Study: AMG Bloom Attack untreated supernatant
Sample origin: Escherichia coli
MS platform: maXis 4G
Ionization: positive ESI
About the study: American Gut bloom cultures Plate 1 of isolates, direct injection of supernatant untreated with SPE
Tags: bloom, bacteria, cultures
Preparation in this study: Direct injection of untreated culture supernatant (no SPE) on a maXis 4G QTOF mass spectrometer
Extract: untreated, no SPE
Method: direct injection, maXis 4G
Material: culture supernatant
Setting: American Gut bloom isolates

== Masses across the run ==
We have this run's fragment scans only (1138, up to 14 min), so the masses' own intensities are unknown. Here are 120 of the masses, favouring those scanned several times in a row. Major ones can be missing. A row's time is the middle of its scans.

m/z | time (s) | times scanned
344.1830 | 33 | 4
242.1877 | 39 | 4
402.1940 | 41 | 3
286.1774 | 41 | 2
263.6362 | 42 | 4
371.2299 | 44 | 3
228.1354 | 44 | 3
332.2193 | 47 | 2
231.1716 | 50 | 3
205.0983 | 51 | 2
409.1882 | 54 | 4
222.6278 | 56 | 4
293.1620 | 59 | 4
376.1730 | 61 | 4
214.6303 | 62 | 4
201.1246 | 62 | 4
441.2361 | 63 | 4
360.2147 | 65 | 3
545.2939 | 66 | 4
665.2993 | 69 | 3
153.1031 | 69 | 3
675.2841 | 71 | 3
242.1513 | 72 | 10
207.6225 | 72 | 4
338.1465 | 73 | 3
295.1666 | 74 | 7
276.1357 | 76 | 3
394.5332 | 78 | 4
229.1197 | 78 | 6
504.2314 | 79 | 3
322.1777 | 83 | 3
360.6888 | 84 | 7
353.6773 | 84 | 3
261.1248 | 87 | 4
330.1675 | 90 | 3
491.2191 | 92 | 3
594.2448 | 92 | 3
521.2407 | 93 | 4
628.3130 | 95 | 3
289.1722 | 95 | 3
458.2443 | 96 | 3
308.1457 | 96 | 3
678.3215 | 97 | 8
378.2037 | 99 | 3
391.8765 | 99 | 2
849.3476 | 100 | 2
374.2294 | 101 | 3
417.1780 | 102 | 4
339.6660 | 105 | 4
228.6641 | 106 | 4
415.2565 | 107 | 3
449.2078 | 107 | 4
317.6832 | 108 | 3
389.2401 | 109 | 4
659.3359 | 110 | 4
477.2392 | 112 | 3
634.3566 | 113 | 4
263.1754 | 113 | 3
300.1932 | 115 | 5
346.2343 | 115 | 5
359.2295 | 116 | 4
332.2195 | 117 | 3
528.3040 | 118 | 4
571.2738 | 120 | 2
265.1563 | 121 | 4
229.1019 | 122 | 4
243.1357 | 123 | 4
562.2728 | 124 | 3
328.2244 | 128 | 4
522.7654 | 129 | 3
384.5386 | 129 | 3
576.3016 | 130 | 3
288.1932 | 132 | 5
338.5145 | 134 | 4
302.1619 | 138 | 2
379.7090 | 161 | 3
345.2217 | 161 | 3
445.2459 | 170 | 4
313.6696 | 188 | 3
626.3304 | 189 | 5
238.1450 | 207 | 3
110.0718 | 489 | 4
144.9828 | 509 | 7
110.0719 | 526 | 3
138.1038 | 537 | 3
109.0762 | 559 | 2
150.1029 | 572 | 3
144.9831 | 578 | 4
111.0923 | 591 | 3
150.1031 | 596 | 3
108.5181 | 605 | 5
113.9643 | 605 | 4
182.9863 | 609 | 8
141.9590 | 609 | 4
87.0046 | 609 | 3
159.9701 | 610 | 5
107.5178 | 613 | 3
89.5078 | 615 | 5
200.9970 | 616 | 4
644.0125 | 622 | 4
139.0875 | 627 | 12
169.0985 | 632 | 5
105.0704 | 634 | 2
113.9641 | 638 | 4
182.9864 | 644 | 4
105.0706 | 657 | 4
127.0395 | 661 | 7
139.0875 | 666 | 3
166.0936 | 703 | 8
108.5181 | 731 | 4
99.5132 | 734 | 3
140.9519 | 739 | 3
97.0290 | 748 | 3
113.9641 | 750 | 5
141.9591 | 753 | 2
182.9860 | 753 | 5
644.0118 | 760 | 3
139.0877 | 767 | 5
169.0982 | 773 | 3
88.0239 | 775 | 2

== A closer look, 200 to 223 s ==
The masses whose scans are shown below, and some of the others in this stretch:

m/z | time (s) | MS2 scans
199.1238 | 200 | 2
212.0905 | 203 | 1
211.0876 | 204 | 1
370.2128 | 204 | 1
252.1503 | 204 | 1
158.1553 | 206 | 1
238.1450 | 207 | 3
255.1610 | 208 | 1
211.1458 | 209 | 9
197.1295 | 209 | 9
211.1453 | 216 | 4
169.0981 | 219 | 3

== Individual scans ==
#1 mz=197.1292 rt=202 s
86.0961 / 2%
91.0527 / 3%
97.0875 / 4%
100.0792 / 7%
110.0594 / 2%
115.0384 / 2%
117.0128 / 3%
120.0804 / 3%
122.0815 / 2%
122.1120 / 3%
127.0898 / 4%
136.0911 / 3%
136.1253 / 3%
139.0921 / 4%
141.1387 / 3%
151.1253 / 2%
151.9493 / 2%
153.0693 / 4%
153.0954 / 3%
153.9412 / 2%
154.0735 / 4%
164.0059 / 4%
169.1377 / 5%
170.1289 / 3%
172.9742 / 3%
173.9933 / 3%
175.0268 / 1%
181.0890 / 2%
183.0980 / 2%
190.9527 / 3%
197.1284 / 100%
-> C10H17N2O2+; most likely C10H16N2O2 as [M+H]+. No structure assigned.

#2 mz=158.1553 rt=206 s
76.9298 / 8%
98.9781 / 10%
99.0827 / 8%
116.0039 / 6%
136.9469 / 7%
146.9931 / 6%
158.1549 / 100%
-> Tentative composition C9H20NO+. This scan alone may not settle the call.

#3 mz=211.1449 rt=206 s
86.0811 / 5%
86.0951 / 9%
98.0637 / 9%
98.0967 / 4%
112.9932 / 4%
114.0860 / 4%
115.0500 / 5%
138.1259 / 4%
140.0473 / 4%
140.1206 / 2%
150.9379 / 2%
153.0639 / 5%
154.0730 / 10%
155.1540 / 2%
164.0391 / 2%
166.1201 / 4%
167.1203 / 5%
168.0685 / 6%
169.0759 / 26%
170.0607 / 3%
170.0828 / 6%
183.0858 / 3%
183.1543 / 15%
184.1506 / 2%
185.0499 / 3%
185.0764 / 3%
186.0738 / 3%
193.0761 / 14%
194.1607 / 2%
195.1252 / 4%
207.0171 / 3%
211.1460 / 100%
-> Tentative composition C11H19N2O2+.

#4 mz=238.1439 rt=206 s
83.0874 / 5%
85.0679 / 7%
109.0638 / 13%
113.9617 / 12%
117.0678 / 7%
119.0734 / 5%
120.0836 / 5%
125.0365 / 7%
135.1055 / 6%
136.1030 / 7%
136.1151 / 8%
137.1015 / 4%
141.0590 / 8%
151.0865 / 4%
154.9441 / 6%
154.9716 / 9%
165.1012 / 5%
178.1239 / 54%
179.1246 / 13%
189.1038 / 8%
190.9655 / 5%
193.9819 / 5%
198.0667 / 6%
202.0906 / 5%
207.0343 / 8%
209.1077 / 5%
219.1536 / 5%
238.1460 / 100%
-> Tentative composition C13H20NO3+.

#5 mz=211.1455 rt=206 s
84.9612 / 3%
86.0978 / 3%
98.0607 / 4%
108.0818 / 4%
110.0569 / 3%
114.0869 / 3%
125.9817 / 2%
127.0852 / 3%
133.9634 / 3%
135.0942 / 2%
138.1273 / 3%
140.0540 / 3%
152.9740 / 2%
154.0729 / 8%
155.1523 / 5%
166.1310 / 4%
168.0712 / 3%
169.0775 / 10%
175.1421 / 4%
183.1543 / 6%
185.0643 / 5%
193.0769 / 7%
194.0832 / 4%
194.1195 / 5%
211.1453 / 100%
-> Tentative composition C11H19N2O2+.

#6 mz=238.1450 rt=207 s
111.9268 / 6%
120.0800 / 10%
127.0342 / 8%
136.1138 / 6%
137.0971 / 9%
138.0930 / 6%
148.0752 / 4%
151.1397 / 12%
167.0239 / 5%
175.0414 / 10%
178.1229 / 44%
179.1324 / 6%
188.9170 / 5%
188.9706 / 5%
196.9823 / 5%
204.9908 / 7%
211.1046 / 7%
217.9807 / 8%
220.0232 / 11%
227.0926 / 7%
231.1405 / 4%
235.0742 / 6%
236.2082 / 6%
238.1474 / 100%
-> Precursor loses C2H4O2 to 178.1229. Small ions: 137.0971 C9H13O+.

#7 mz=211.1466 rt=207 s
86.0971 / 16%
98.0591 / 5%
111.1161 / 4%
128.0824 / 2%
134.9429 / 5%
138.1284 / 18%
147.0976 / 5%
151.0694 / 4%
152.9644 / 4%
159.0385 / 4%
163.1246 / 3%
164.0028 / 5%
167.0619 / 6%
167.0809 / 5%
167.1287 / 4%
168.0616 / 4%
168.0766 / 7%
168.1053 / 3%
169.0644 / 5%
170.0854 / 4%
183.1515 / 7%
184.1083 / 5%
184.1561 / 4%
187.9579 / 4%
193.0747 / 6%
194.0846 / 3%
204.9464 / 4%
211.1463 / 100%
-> Precursor loses CO to 183.1515. Small ions: 138.1284 C9H16N+, 86.0971 C5H12N+. Often a marker: 86.0971 (leucine or isoleucine immonium); isomers are possible.

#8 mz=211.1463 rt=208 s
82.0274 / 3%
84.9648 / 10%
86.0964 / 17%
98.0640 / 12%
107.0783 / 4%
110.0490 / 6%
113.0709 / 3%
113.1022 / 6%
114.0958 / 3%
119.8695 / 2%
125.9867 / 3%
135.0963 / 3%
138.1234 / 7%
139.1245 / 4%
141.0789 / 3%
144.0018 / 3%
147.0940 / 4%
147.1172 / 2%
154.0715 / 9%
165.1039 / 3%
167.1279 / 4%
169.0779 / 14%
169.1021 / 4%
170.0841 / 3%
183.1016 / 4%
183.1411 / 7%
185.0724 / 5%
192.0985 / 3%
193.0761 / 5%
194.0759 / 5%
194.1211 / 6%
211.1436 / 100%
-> Precursor loses NH3 to 194.1211, C2H6O to 165.1039. Small ions: 147.1172 C11H15+, 139.1245 C8H15N2+.

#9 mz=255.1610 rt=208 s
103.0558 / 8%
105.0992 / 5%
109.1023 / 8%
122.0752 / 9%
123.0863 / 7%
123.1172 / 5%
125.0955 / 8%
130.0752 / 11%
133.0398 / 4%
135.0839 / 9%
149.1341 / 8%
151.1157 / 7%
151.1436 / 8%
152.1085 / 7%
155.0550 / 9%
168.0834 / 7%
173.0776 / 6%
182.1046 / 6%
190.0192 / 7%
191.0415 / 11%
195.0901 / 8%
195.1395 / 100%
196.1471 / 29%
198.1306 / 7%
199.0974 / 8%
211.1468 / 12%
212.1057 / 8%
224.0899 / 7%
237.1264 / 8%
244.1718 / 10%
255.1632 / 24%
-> C14H23O4+; most likely C14H22O4 as [M+H]+. No structure assigned. This scan alone may not settle the call. Confidence 0.71.
Peaks: 109.1023: C8H13+ | 123.1172: C9H15+ | 125.0955: C8H13O+ | 149.1341: C11H17+ | 195.1395: C12H19O2+ (loss of C2H4O2) | 199.0974: C10H15O4+ (loss of C4H8)

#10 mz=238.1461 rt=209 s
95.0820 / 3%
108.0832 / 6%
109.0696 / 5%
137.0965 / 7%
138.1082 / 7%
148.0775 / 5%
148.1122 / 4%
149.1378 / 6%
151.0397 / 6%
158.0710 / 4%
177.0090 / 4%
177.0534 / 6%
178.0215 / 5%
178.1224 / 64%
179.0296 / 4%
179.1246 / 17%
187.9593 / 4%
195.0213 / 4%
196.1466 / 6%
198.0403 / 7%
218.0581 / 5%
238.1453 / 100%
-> C13H20NO3+; most likely C13H19NO3 as [M+H]+. No structure assigned. This scan alone may not settle the call. Confidence 0.78.
Peaks: 137.0965: C9H13O+ | 148.1122: C10H14N+ (loss of C3H6O3) | 151.0397: C8H7O3+ (loss of C5H13N) | 178.1224: C11H16NO+ (loss of C2H4O2) | 238.1453: C13H20NO3+ precursor

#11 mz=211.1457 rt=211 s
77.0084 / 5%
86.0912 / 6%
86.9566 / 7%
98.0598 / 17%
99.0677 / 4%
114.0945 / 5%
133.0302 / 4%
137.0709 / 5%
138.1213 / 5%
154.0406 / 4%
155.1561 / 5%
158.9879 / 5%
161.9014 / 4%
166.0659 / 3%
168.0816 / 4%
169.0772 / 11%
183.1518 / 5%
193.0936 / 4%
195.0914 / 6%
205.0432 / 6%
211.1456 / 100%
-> The ion is C11H19N2O2+. This scan alone may not settle the call.

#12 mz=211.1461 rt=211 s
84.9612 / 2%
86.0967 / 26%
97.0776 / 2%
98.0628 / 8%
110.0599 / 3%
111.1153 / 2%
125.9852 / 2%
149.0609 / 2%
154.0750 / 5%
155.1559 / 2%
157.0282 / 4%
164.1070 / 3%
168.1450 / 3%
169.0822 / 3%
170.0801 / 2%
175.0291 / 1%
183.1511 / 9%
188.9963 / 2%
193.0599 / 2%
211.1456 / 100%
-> [M+H]+ of C11H18N2O2; a weak lead is Cyclo(proline-leucine), CC(C)CC1NC(=O)C2CCCN2C1=O or something close to it. This scan alone may not settle the call. Confidence 0.53.
Peaks: 86.0967: C5H12N+ | 110.0599: C6H8NO+ | 154.0750: C7H10N2O2+• | 164.1070: C10H14NO+ (loss of CH5NO) | 211.1456: C11H19N2O2+ precursor

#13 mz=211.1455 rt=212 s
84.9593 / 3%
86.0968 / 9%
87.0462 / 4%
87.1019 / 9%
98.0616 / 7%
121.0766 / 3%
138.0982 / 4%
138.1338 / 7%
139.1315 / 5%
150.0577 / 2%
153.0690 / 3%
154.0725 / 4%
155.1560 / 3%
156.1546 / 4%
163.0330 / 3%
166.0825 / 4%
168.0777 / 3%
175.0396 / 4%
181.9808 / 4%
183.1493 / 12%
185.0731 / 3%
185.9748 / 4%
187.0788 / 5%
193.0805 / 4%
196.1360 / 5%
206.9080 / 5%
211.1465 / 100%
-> Tentative composition C11H19N2O2+.

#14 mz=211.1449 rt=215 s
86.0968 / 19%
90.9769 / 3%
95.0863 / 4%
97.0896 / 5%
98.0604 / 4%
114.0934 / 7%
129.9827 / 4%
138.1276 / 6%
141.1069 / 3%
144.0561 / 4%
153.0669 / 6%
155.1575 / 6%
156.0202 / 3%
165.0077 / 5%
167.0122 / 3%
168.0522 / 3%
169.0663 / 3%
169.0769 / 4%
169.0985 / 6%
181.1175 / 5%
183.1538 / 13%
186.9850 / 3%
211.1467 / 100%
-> Precursor loses C3H6 to 169.0985. Small ions: 138.1276 C9H16N+, 95.0863 C7H11+, 86.0968 C5H12N+. Often a marker: 86.0968 (leucine or isoleucine immonium); isomers are possible.

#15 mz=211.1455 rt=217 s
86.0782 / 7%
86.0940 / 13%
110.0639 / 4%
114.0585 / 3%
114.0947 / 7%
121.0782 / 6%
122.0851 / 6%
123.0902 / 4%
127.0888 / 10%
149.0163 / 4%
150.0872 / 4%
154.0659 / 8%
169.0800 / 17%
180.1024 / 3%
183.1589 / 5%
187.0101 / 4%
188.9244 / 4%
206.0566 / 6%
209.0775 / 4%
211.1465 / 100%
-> The ion is C11H19N2O2+. This scan alone may not settle the call.

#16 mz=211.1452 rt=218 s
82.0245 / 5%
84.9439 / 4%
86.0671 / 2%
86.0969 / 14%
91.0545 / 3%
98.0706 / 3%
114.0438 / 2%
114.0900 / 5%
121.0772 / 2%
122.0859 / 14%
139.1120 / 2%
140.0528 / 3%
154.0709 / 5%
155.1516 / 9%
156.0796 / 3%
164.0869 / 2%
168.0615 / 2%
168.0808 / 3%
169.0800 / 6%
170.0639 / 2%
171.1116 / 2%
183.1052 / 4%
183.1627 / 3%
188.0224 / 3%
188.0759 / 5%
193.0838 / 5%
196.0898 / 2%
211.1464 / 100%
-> C11H19N2O2+; most likely C11H18N2O2 as [M+H]+. No structure assigned.

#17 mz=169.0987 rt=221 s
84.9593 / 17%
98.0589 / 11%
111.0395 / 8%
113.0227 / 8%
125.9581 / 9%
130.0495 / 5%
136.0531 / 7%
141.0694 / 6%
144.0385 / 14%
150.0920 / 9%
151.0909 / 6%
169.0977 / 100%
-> Tentative composition C8H13N2O2+. This scan alone may not settle the call.

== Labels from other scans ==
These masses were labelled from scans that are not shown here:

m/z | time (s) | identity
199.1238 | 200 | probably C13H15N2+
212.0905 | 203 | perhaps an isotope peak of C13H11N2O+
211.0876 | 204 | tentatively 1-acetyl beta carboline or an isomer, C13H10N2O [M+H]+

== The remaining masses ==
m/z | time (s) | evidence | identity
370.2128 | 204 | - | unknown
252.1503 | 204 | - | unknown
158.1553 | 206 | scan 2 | tentatively C9H20NO+
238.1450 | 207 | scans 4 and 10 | probably C13H19NO3 [M+H]+
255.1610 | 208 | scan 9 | probably C14H22O4 [M+H]+
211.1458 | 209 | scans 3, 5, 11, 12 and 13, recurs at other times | tentatively Cyclo(proline-leucine) or an isomer, C11H18N2O2 [M+H]+ (perhaps background, or a peak's tail)
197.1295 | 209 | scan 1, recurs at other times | probably C10H16N2O2 [M+H]+ (perhaps background, or a peak's tail)
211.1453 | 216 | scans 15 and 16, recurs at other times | probably C11H18N2O2 [M+H]+ (perhaps background, or a peak's tail)
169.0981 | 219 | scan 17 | tentatively C8H13N2O2+